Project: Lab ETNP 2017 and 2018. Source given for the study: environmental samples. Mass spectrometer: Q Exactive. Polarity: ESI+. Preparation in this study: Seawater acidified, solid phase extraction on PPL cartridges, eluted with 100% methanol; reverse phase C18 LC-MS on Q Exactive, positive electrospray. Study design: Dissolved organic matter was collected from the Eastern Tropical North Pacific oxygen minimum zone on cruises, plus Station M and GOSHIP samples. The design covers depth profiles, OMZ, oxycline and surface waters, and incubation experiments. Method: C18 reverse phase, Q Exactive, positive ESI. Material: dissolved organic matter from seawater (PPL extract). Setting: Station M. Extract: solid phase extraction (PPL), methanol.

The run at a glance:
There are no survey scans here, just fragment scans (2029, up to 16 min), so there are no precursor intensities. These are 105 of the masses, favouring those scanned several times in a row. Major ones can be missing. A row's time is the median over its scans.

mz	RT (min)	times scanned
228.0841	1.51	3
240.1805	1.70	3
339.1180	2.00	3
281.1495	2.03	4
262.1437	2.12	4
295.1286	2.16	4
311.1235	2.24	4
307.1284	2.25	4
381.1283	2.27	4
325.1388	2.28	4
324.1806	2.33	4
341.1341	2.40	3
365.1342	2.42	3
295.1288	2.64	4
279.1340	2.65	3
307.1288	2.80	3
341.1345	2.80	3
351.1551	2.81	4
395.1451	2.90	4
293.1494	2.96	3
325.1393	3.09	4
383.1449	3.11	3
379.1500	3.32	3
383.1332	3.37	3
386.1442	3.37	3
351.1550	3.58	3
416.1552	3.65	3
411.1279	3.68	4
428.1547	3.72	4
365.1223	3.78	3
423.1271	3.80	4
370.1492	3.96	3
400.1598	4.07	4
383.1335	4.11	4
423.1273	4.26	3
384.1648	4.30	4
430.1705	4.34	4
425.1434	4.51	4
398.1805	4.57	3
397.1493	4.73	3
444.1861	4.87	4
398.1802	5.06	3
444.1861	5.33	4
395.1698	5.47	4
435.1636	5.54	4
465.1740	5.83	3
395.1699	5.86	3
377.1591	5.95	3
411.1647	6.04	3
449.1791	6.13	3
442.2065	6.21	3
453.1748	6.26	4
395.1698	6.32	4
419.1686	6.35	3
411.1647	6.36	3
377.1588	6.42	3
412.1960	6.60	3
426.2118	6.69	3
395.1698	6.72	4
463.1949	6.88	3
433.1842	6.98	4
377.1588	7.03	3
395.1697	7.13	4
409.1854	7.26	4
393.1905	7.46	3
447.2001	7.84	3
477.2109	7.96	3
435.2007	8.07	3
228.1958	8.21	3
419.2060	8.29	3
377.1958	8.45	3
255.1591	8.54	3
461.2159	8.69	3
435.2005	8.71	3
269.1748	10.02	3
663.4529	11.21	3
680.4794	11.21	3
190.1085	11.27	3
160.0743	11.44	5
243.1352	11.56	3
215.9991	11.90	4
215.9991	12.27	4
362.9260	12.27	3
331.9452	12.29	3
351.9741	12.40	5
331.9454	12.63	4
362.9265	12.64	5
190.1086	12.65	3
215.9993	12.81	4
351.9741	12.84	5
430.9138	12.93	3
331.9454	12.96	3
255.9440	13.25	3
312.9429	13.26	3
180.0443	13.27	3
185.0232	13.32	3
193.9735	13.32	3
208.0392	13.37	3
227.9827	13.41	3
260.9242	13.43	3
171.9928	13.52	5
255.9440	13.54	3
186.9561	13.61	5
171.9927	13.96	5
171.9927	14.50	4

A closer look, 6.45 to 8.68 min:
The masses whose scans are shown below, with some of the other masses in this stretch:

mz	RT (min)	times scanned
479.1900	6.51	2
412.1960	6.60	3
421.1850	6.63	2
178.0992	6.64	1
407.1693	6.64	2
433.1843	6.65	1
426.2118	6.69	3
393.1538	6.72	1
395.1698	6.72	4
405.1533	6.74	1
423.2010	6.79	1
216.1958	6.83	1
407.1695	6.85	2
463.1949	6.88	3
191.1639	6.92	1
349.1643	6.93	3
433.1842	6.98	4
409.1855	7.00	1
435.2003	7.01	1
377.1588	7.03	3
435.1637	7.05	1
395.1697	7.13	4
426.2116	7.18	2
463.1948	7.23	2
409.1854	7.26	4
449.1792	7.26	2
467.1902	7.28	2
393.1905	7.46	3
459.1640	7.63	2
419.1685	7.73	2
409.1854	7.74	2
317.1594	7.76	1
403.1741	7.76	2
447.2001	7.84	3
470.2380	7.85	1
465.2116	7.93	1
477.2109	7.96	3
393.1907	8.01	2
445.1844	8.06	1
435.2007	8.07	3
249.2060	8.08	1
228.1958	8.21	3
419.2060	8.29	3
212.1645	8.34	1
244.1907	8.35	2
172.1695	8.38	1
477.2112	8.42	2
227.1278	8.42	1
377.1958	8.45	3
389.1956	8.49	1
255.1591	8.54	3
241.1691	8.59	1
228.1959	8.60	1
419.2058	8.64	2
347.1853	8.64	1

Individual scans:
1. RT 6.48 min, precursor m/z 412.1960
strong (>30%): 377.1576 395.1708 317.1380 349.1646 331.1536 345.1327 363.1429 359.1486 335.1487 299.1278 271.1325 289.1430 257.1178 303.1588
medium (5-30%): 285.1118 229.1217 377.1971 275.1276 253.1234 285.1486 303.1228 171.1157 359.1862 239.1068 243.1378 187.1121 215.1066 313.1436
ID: Ion C20H30NO8+, likely [M+NH4]+ of C20H26O8; structure open. (p = 0.97).
Peak assignments:
395.1708 = C20H27O8+ (loss of NH3)
363.1429 = C19H23O7+
359.1486 = C20H23O6+ (loss of 2 H2O + NH3)
349.1646 = C19H25O6+ (loss of CH5NO2)
345.1327 = C19H21O6+
335.1487 = C18H23O6+ (loss of C2H7NO2)
331.1536 = C19H23O5+
317.1380 = C18H21O5+
313.1436 = C19H21O4+
303.1588 = C18H23O4+ (loss of C2H7NO4)
303.1228 = C17H19O5+
299.1278 = C18H19O4+
289.1430 = C17H21O4+ (loss of C3H9NO4)
285.1486 = C18H21O3+
285.1118 = C17H17O4+
275.1276 = C16H19O4+ (loss of C4H11NO4)
271.1325 = C17H19O3+
243.1378 = C16H19O2+ (loss of C4H11NO6)
229.1217 = C15H17O2+ (loss of C5H13NO6)
215.1066 = C14H15O2+ (loss of C6H15NO6)
187.1121 = C13H15O+

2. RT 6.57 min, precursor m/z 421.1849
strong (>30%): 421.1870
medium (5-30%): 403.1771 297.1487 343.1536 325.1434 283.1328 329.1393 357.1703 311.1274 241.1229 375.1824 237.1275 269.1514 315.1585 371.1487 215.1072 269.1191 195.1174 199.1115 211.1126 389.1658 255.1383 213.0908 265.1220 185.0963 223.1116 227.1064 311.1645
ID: Ion C22H29O8+, likely [M+H]+ of C22H28O8; structure open. (p = 0.92).
Peak assignments:
421.1870 = precursor
371.1487 = C21H23O6+
357.1703 = C21H25O5+ (loss of CH2O2 + H2O)
343.1536 = C20H23O5+ (loss of C2H6O3)
329.1393 = C19H21O5+ (loss of C3H8O3)
325.1434 = C20H21O4+
315.1585 = C19H23O4+ (loss of C3H6O4)
311.1645 = C20H23O3+ (loss of C2H6O5)
311.1274 = C19H19O4+
297.1487 = C19H21O3+ (loss of C3H8O5)
283.1328 = C18H19O3+ (loss of C4H10O5)
255.1383 = C17H19O2+ (loss of C5H10O6)
241.1229 = C16H17O2+ (loss of C6H12O6)
237.1275 = C17H17O+ (loss of C5H12O7)
227.1064 = C15H15O2+ (loss of C7H14O6)
223.1116 = C16H15O+ (loss of C6H14O7)
215.1072 = C14H15O2+
213.0908 = C14H13O2+
211.1126 = C15H15O+
199.1115 = C14H15O+
195.1174 = C15H15+
185.0963 = C13H13O+

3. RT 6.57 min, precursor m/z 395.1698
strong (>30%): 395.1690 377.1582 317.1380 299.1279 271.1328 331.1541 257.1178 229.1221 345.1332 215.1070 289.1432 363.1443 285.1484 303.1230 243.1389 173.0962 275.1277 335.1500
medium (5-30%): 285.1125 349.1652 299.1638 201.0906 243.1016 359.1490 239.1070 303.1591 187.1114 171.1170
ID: Ion C20H27O8+, likely [M+H]+ of C20H26O8; structure open. (p = 0.97).
Peak assignments:
395.1690 = precursor
363.1443 = C19H23O7+ (loss of CH4O)
359.1490 = C20H23O6+ (loss of 2 H2O)
349.1652 = C19H25O6+ (loss of CH2O2)
345.1332 = C19H21O6+
335.1500 = C18H23O6+ (loss of C2H4O2)
331.1541 = C19H23O5+ (loss of CH2O2 + H2O)
317.1380 = C18H21O5+ (loss of C2H6O3)
303.1591 = C18H23O4+ (loss of C2H4O4)
303.1230 = C17H19O5+ (loss of C3H8O3)
299.1638 = C19H23O3+ (loss of CH4O5)
299.1279 = C18H19O4+
289.1432 = C17H21O4+ (loss of C3H6O4)
285.1484 = C18H21O3+ (loss of C2H6O5)
285.1125 = C17H17O4+
275.1277 = C16H19O4+ (loss of C4H8O4)
271.1328 = C17H19O3+ (loss of C3H8O5)
257.1178 = C16H17O3+ (loss of C4H10O5)
243.1389 = C16H19O2+ (loss of C4H8O6)
243.1016 = C15H15O3+ (loss of C5H12O5)
229.1221 = C15H17O2+ (loss of C5H10O6)
215.1070 = C14H15O2+ (loss of C6H12O6)
201.0906 = C13H13O2+ (loss of C7H14O6)
187.1114 = C13H15O+
173.0962 = C12H13O+
171.1170 = C13H15+

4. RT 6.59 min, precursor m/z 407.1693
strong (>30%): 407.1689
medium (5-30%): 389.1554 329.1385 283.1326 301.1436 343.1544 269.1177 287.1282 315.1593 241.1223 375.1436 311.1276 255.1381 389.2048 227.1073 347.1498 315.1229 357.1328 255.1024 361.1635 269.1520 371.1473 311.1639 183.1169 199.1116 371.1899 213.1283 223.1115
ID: Ion C21H27O8+, likely [M+H]+ of C21H26O8; structure open. (p = 0.90).
Peak assignments:
407.1689 = precursor
375.1436 = C20H23O7+ (loss of CH4O)
361.1635 = C20H25O6+ (loss of CH2O2)
357.1328 = C20H21O6+
347.1498 = C19H23O6+ (loss of C2H4O2)
343.1544 = C20H23O5+ (loss of CH2O2 + H2O)
329.1385 = C19H21O5+ (loss of C2H6O3)
315.1593 = C19H23O4+ (loss of C2H4O4)
315.1229 = C18H19O5+ (loss of C3H8O3)
311.1639 = C20H23O3+ (loss of CH4O5)
311.1276 = C19H19O4+
301.1436 = C18H21O4+ (loss of C3H6O4)
287.1282 = C17H19O4+ (loss of C4H8O4)
283.1326 = C18H19O3+ (loss of C3H8O5)
269.1177 = C17H17O3+ (loss of C4H10O5)
255.1381 = C17H19O2+ (loss of C4H8O6)
255.1024 = C16H15O3+ (loss of C5H12O5)
241.1223 = C16H17O2+ (loss of C5H10O6)
227.1073 = C15H15O2+ (loss of C6H12O6)
223.1115 = C16H15O+ (loss of C5H12O7)
213.1283 = C15H17O+ (loss of C6H10O7)
199.1116 = C14H15O+
183.1169 = C14H15+

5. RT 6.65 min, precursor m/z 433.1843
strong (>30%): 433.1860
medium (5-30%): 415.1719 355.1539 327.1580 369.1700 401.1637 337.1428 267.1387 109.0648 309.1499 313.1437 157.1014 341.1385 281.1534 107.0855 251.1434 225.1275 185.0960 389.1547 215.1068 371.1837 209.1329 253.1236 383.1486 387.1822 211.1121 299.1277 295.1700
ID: Composition C23H29O8+; not identified further. A better scan would help confirm this. (p = 0.94).
Peak assignments:
433.1860 = precursor
383.1486 = C22H23O6+
369.1700 = C22H25O5+ (loss of CH2O2 + H2O)
355.1539 = C21H23O5+ (loss of C2H6O3)
341.1385 = C20H21O5+ (loss of C3H8O3)
337.1428 = C21H21O4+
313.1437 = C19H21O4+ (loss of C4H8O4)
299.1277 = C18H19O4+ (loss of C5H10O4)
295.1700 = C20H23O2+ (loss of C3H6O6)
281.1534 = C19H21O2+ (loss of C4H8O6)
267.1387 = C18H19O2+ (loss of C5H10O6)
251.1434 = C18H19O+ (loss of C5H10O7)
225.1275 = C16H17O+
215.1068 = C14H15O2+
211.1121 = C15H15O+
209.1329 = C16H17+
185.0960 = C13H13O+
157.1014 = C12H13+
109.0648 = C7H9O+
107.0855 = C8H11+

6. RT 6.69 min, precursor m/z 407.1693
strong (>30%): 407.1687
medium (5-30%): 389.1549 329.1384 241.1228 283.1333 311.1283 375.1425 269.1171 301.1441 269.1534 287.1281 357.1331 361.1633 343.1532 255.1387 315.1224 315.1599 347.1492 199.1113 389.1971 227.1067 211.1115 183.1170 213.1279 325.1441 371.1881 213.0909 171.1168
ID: Ion C21H27O8+, likely [M+H]+ of C21H26O8; structure open. (p = 0.91).
Peak assignments:
407.1687 = precursor
357.1331 = C20H21O6+
347.1492 = C19H23O6+ (loss of C2H4O2)
343.1532 = C20H23O5+ (loss of CH2O2 + H2O)
329.1384 = C19H21O5+ (loss of C2H6O3)
325.1441 = C20H21O4+
315.1599 = C19H23O4+ (loss of C2H4O4)
315.1224 = C18H19O5+ (loss of C3H8O3)
311.1283 = C19H19O4+
301.1441 = C18H21O4+ (loss of C3H6O4)
287.1281 = C17H19O4+ (loss of C4H8O4)
283.1333 = C18H19O3+ (loss of C3H8O5)
269.1534 = C18H21O2+ (loss of C3H6O6)
269.1171 = C17H17O3+ (loss of C4H10O5)
255.1387 = C17H19O2+ (loss of C4H8O6)
241.1228 = C16H17O2+ (loss of C5H10O6)
227.1067 = C15H15O2+ (loss of C6H12O6)
213.1279 = C15H17O+ (loss of C6H10O7)
213.0909 = C14H13O2+ (loss of C7H14O6)
211.1115 = C15H15O+ (loss of C6H12O7)
199.1113 = C14H15O+
183.1170 = C14H15+
171.1168 = C13H15+

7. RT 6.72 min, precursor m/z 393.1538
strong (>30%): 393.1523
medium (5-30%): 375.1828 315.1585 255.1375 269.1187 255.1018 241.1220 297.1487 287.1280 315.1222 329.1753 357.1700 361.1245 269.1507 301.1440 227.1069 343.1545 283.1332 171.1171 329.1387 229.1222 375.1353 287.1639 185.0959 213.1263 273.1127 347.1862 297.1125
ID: Ion C20H25O8+, likely [M+H]+ of C20H24O8; structure open. (p = 0.87).
Peak assignments:
393.1523 = precursor
329.1387 = C19H21O5+ (loss of CH2O2 + H2O)
315.1585 = C19H23O4+ (loss of CH2O4)
315.1222 = C18H19O5+ (loss of C2H6O3)
301.1440 = C18H21O4+ (loss of C2H4O4)
297.1487 = C19H21O3+ (loss of CH4O5)
297.1125 = C18H17O4+
287.1639 = C18H23O3+ (loss of C2H2O5)
287.1280 = C17H19O4+ (loss of C3H6O4)
283.1332 = C18H19O3+ (loss of C2H6O5)
273.1127 = C16H17O4+ (loss of C4H8O4)
255.1375 = C17H19O2+ (loss of C3H6O6)
255.1018 = C16H15O3+ (loss of C4H10O5)
241.1220 = C16H17O2+ (loss of C4H8O6)
229.1222 = C15H17O2+ (loss of C5H8O6)
227.1069 = C15H15O2+ (loss of C5H10O6)
185.0959 = C13H13O+
171.1171 = C13H15+

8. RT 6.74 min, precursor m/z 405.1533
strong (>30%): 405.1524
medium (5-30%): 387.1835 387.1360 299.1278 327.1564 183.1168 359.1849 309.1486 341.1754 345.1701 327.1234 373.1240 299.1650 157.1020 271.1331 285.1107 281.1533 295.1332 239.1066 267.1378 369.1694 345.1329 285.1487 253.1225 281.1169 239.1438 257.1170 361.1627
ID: Tentative composition C21H25O8+. (p = 0.52).
Peak assignments:
405.1524 = precursor
345.1329 = C19H21O6+ (loss of C2H4O2)
327.1234 = C19H19O5+ (loss of C2H6O3)
309.1486 = C20H21O3+ (loss of CH4O5)
299.1650 = C19H23O3+ (loss of C2H2O5)
299.1278 = C18H19O4+ (loss of C3H6O4)
295.1332 = C19H19O3+ (loss of C2H6O5)
285.1487 = C18H21O3+ (loss of C3H4O5)
281.1533 = C19H21O2+ (loss of C2H4O6)
281.1169 = C18H17O3+ (loss of C3H8O5)
271.1331 = C17H19O3+ (loss of C4H6O5)
267.1378 = C18H19O2+ (loss of C3H6O6)
257.1170 = C16H17O3+ (loss of C5H8O5)
253.1225 = C17H17O2+ (loss of C4H8O6)
239.1438 = C17H19O+ (loss of C4H6O7)
239.1066 = C16H15O2+ (loss of C5H10O6)
183.1168 = C14H15+
157.1020 = C12H13+

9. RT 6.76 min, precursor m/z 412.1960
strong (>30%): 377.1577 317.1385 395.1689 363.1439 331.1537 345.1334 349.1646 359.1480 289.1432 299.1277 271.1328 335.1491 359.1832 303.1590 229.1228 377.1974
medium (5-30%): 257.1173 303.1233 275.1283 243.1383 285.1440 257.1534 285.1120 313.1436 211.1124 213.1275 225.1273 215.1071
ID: Ion C20H30NO8+, likely [M+NH4]+ of C20H26O8; structure open. (p = 0.97).
Peak assignments:
395.1689 = C20H27O8+ (loss of NH3)
363.1439 = C19H23O7+
359.1480 = C20H23O6+ (loss of 2 H2O + NH3)
349.1646 = C19H25O6+ (loss of CH5NO2)
345.1334 = C19H21O6+
335.1491 = C18H23O6+ (loss of C2H7NO2)
331.1537 = C19H23O5+
317.1385 = C18H21O5+
313.1436 = C19H21O4+
303.1590 = C18H23O4+ (loss of C2H7NO4)
303.1233 = C17H19O5+
299.1277 = C18H19O4+
289.1432 = C17H21O4+ (loss of C3H9NO4)
285.1120 = C17H17O4+
275.1283 = C16H19O4+ (loss of C4H11NO4)
271.1328 = C17H19O3+
257.1534 = C17H21O2+ (loss of C3H9NO6)
243.1383 = C16H19O2+ (loss of C4H11NO6)
229.1228 = C15H17O2+ (loss of C5H13NO6)
225.1273 = C16H17O+
215.1071 = C14H15O2+ (loss of C6H15NO6)
213.1275 = C15H17O+ (loss of C5H13NO7)
211.1124 = C15H15O+

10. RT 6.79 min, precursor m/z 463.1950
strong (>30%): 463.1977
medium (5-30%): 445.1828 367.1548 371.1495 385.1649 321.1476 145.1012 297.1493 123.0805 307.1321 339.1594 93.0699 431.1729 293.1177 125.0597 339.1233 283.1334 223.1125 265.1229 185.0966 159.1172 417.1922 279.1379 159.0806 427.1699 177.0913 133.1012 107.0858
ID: Tentative composition C24H31O9+. A better scan would help confirm this. (p = 0.79).
Peak assignments:
463.1977 = precursor
385.1649 = C22H25O6+ (loss of C2H6O3)
371.1495 = C21H23O6+ (loss of C3H8O3)
367.1548 = C22H23O5+
339.1594 = C21H23O4+ (loss of C3H8O5)
321.1476 = C21H21O3+
297.1493 = C19H21O3+ (loss of C5H10O6)
283.1334 = C18H19O3+ (loss of C6H12O6)
279.1379 = C19H19O2+ (loss of C5H12O7)
265.1229 = C18H17O2+ (loss of C6H14O7)
223.1125 = C16H15O+
185.0966 = C13H13O+
177.0913 = C11H13O2+
159.1172 = C12H15+
159.0806 = C11H11O+
145.1012 = C11H13+
133.1012 = C10H13+
125.0597 = C7H9O2+
123.0805 = C8H11O+
107.0858 = C8H11+
93.0699 = C7H9+

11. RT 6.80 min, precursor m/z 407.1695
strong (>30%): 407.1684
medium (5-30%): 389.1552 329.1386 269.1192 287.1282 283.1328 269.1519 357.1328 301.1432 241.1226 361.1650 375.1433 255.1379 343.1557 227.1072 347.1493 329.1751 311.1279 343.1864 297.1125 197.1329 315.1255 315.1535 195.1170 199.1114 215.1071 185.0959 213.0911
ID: Ion C21H27O8+, likely [M+H]+ of C21H26O8; structure open. (p = 0.77).
Peak assignments:
407.1684 = precursor
375.1433 = C20H23O7+ (loss of CH4O)
361.1650 = C20H25O6+ (loss of CH2O2)
357.1328 = C20H21O6+
347.1493 = C19H23O6+ (loss of C2H4O2)
329.1751 = C20H25O4+ (loss of CH2O4)
329.1386 = C19H21O5+ (loss of C2H6O3)
311.1279 = C19H19O4+
301.1432 = C18H21O4+ (loss of C3H6O4)
297.1125 = C18H17O4+
287.1282 = C17H19O4+ (loss of C4H8O4)
283.1328 = C18H19O3+ (loss of C3H8O5)
255.1379 = C17H19O2+ (loss of C4H8O6)
241.1226 = C16H17O2+ (loss of C5H10O6)
227.1072 = C15H15O2+ (loss of C6H12O6)
215.1071 = C14H15O2+ (loss of C7H12O6)
213.0911 = C14H13O2+ (loss of C7H14O6)
199.1114 = C14H15O+
197.1329 = C15H17+
195.1170 = C15H15+
185.0959 = C13H13O+
Possible structures for C21H26O8 [M+H]+ (probability):
Ailantinol A, COC(=O)C(C)C1CC(=O)OC2CC3C(C)=CC(=O)C(O)C3(C)C3C(=O)OCC213, p=0.20
none of these, p=0.80

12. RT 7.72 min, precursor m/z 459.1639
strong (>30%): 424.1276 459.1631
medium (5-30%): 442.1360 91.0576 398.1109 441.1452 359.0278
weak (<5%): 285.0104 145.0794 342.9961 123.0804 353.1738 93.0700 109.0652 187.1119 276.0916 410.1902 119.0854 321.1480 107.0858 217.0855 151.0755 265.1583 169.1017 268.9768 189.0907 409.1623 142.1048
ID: Candidate ion formulas, none certain: C23H24N4NaO5+ 0.22. Precursor loses H2O + NH3 to 424.1276.

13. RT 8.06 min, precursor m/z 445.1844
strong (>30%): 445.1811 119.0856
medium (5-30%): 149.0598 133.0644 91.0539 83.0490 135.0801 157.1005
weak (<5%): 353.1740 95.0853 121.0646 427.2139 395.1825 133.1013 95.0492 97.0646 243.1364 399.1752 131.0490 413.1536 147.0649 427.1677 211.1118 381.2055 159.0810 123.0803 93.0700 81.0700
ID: Candidate ion formulas, none certain: C23H26N4NaO4+ 0.13. Small ions: 135.0801 C9H11O+, 133.0644 C9H9O+, 119.0856 C9H11+, 91.0539 C7H7+, 83.0490 C5H7O+.

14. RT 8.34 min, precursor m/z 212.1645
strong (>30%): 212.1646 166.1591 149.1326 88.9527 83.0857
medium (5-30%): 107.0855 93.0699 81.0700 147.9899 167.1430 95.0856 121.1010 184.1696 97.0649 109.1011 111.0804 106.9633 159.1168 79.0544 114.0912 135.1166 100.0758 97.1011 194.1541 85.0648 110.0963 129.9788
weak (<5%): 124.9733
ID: Composition C12H22NO2+; not identified further. (p = 1.00).
Peak assignments:
212.1646 = precursor
194.1541 = C12H20NO+ (loss of H2O)
184.1696 = C11H22NO+ (loss of CO)
167.1430 = C11H19O+ (loss of CH3NO)
166.1591 = C11H20N+ (loss of CH2O2)
159.1168 = C12H15+ (loss of 2 H2O + NH3)
149.1326 = C11H17+ (loss of CH5NO2)
135.1166 = C10H15+ (loss of C2H7NO2)
121.1010 = C9H13+ (loss of C3H9NO2)
114.0912 = C6H12NO+ (loss of C6H10O)
111.0804 = C7H11O+ (loss of C5H11NO)
110.0963 = C7H12N+ (loss of C5H10O2)
109.1011 = C8H13+ (loss of C4H9NO2)
107.0855 = C8H11+ (loss of C4H11NO2)
100.0758 = C5H10NO+ (loss of C7H12O)
97.1011 = C7H13+ (loss of C5H9NO2)
97.0649 = C6H9O+ (loss of C6H13NO)
95.0856 = C7H11+ (loss of C5H11NO2)
93.0699 = C7H9+ (loss of C5H13NO2)
85.0648 = C5H9O+ (loss of C7H13NO)
83.0857 = C6H11+ (loss of C6H11NO2)
81.0700 = C6H9+ (loss of C6H13NO2)
79.0544 = C6H7+ (loss of C6H15NO2)

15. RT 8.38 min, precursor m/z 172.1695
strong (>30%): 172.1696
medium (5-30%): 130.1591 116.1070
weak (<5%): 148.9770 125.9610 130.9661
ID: Ion C10H22NO+, likely [M+H]+ of C10H21NO; structure open. (p = 0.98). Likely class: Carboxylic acids and derivatives.
Peak assignments:
172.1696 = precursor
130.1591 = C8H20N+ (loss of C2H2O)
116.1070 = C6H14NO+ (loss of C4H8)
Possible structures for C10H21NO [M+H]+ (probability):
N,N-Dibutylacetamide, CCCCN(CCCC)C(C)=O, p=0.17
none of these, p=0.83

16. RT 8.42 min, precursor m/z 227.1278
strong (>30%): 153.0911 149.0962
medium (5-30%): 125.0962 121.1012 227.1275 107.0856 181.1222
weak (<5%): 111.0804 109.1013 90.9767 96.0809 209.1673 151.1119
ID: Composition C12H19O4+; not identified further. (p = 1.00).
Peak assignments:
227.1275 = precursor
181.1222 = C11H17O2+ (loss of CH2O2)
153.0911 = C9H13O2+ (loss of C3H6O2)
149.0962 = C10H13O+ (loss of C2H6O3)
125.0962 = C8H13O+ (loss of C4H6O3)
121.1012 = C9H13+ (loss of C3H6O4)
111.0804 = C7H11O+ (loss of C5H8O3)
107.0856 = C8H11+ (loss of C4H8O4)

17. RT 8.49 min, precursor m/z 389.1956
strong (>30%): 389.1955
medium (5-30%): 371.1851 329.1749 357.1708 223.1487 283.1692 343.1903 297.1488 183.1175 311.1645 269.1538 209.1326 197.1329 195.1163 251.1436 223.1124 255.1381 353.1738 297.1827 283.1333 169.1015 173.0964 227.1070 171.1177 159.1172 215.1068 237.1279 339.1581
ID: Composition C22H29O6+; not identified further. (p = 1.00).
Peak assignments:
389.1955 = precursor
371.1851 = C22H27O5+ (loss of H2O)
357.1708 = C21H25O5+ (loss of CH4O)
353.1738 = C22H25O4+ (loss of 2 H2O)
343.1903 = C21H27O4+ (loss of CH2O2)
339.1581 = C21H23O4+
329.1749 = C20H25O4+ (loss of C2H4O2)
311.1645 = C20H23O3+ (loss of C2H6O3)
297.1488 = C19H21O3+ (loss of C3H8O3)
283.1692 = C19H23O2+ (loss of C3H6O4)
283.1333 = C18H19O3+ (loss of C4H10O3)
269.1538 = C18H21O2+ (loss of C4H8O4)
255.1381 = C17H19O2+ (loss of C5H10O4)
251.1436 = C18H19O+ (loss of C4H10O5)
237.1279 = C17H17O+ (loss of C5H12O5)
227.1070 = C15H15O2+ (loss of C7H14O4)
223.1487 = C17H19+ (loss of C5H10O6)
223.1124 = C16H15O+ (loss of C6H14O5)
215.1068 = C14H15O2+ (loss of C8H14O4)
209.1326 = C16H17+ (loss of C6H12O6)
197.1329 = C15H17+ (loss of C7H12O6)
195.1163 = C15H15+ (loss of C7H14O6)
183.1175 = C14H15+
173.0964 = C12H13O+
171.1177 = C13H15+
169.1015 = C13H13+
159.1172 = C12H15+

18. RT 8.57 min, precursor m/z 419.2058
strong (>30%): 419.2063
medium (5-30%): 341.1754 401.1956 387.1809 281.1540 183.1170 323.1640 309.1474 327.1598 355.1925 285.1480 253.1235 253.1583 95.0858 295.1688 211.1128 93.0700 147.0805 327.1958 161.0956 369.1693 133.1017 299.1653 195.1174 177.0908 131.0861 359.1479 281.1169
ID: Tentative composition C23H31O7+. (p = 0.89).
Peak assignments:
419.2063 = precursor
401.1956 = C23H29O6+ (loss of H2O)
387.1809 = C22H27O6+ (loss of CH4O)
369.1693 = C22H25O5+
359.1479 = C20H23O6+ (loss of C3H8O)
341.1754 = C21H25O4+ (loss of C2H6O3)
327.1958 = C21H27O3+ (loss of C2H4O4)
327.1598 = C20H23O4+ (loss of C3H8O3)
323.1640 = C21H23O3+
295.1688 = C20H23O2+ (loss of C3H8O5)
285.1480 = C18H21O3+ (loss of C5H10O4)
281.1540 = C19H21O2+ (loss of C4H10O5)
253.1583 = C18H21O+ (loss of C5H10O6)
195.1174 = C15H15+
183.1170 = C14H15+
177.0908 = C11H13O2+
161.0956 = C11H13O+
147.0805 = C10H11O+
133.1017 = C10H13+
131.0861 = C10H11+
95.0858 = C7H11+
93.0700 = C7H9+

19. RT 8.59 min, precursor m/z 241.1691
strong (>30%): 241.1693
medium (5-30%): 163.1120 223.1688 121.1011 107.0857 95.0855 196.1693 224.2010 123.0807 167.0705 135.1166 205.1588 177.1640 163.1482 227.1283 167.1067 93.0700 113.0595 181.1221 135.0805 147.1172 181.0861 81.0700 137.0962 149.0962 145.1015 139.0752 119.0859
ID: Small ions: 167.1067 C10H15O2+, 163.1482 C12H19+, 147.1172 C11H15+, 145.1015 C11H13+, 135.1166 C10H15+, 121.1011 C9H13+, 119.0859 C9H11+, 107.0857 C8H11+, 95.0855 C7H11+, 93.0700 C7H9+, 81.0700 C6H9+.

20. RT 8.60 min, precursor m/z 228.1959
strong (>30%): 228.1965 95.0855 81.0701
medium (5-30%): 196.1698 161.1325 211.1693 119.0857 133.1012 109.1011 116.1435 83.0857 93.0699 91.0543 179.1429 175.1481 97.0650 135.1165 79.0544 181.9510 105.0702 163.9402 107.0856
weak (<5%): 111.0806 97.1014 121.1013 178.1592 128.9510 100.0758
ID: Ion C13H26NO2+, likely [M+H]+ of C13H25NO2; structure open. (p = 0.88).
Peak assignments:
228.1965 = precursor
211.1693 = C13H23O2+ (loss of NH3)
196.1698 = C12H22NO+ (loss of CH4O)
179.1429 = C12H19O+
178.1592 = C12H20N+
175.1481 = C13H19+ (loss of 2 H2O + NH3)
161.1325 = C12H17+
135.1165 = C10H15+
133.1012 = C10H13+
121.1013 = C9H13+
119.0857 = C9H11+
116.1435 = C7H18N+ (loss of C6H8O2)
111.0806 = C7H11O+ (loss of C6H15NO)
109.1011 = C8H13+ (loss of C5H13NO2)
107.0856 = C8H11+
105.0702 = C8H9+
100.0758 = C5H10NO+ (loss of C8H16O)
97.1014 = C7H13+ (loss of C6H13NO2)
97.0650 = C6H9O+ (loss of C7H17NO)
95.0855 = C7H11+ (loss of C6H15NO2)
93.0699 = C7H9+
91.0543 = C7H7+
83.0857 = C6H11+ (loss of C7H15NO2)
81.0701 = C6H9+ (loss of C7H17NO2)
79.0544 = C6H7+

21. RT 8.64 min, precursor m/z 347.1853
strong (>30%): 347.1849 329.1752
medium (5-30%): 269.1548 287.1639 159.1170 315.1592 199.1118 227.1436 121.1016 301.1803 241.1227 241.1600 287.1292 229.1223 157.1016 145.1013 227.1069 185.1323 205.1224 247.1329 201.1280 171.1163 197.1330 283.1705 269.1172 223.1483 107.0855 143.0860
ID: Composition C20H27O5+; not identified further. (p = 1.00).
Peak assignments:
347.1849 = precursor
329.1752 = C20H25O4+ (loss of H2O)
315.1592 = C19H23O4+ (loss of CH4O)
301.1803 = C19H25O3+ (loss of CH2O2)
287.1639 = C18H23O3+ (loss of C2H4O2)
269.1172 = C17H17O3+
247.1329 = C15H19O3+ (loss of C5H8O2)
241.1227 = C16H17O2+ (loss of C4H10O3)
229.1223 = C15H17O2+ (loss of C5H10O3)
227.1436 = C16H19O+ (loss of C4H8O4)
227.1069 = C15H15O2+ (loss of C5H12O3)
223.1483 = C17H19+ (loss of C3H8O5)
205.1224 = C13H17O2+ (loss of C7H10O3)
201.1280 = C14H17O+ (loss of C6H10O4)
199.1118 = C14H15O+ (loss of C6H12O4)
197.1330 = C15H17+ (loss of C5H10O5)
185.1323 = C14H17+ (loss of C6H10O5)
171.1163 = C13H15+ (loss of C7H12O5)
159.1170 = C12H15+ (loss of C8H12O5)
157.1016 = C12H13+ (loss of C8H14O5)
145.1013 = C11H13+
143.0860 = C11H11+
121.1016 = C9H13+
107.0855 = C8H11+

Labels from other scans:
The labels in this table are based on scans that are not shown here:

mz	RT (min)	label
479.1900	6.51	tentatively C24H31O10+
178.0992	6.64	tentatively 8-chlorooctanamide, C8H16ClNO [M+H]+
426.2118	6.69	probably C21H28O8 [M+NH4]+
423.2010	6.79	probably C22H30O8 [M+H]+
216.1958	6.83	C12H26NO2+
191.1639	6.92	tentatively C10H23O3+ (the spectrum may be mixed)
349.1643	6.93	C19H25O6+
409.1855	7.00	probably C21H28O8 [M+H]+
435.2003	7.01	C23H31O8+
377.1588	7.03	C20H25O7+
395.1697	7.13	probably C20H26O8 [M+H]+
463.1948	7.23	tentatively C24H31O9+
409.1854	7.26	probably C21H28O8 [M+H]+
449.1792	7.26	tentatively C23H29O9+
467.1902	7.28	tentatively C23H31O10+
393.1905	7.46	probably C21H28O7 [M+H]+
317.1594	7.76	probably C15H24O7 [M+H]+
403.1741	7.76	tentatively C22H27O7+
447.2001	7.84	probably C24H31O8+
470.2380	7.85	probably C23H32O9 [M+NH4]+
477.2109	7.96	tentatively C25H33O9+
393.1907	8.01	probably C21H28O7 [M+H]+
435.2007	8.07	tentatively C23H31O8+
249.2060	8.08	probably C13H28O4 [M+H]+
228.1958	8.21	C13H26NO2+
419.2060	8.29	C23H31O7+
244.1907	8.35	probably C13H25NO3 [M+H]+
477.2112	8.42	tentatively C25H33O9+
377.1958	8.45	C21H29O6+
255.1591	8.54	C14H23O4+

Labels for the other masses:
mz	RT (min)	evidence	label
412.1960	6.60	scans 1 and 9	probably C20H26O8 [M+NH4]+
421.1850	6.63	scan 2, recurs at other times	probably C22H28O8 [M+H]+ (perhaps background, or a peak's tail)
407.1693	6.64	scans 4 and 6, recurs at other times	probably C21H26O8 [M+H]+ (perhaps background, or a peak's tail)
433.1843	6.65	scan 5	probably C23H29O8+
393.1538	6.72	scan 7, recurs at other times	probably C20H24O8 [M+H]+ (perhaps background, or a peak's tail)
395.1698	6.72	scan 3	probably C20H26O8 [M+H]+
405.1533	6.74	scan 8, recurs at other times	tentatively C21H25O8+ (perhaps background, or a peak's tail)
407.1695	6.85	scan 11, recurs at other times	probably C21H26O8 [M+H]+ (perhaps background, or a peak's tail)
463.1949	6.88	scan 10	tentatively C24H31O9+
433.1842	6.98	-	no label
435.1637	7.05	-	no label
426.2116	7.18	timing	probably [M+NH4]+ of the molecule that gives 409.1854 (C21H28O8)
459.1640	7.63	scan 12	no label
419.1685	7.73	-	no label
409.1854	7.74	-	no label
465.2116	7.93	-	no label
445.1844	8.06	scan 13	no label
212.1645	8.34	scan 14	C12H22NO2+
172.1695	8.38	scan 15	probably C10H21NO [M+H]+
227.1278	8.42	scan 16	C12H19O4+
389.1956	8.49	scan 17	C22H29O6+
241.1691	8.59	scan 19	no label
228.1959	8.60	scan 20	probably C13H25NO2 [M+H]+
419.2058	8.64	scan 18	tentatively C23H31O7+
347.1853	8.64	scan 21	C20H27O5+

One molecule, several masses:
- At 7.26 min, 2 masses probably come from one molecule, C21H28O8: 409.1854 [M+H]+ and 426.2116 [M+NH4]+.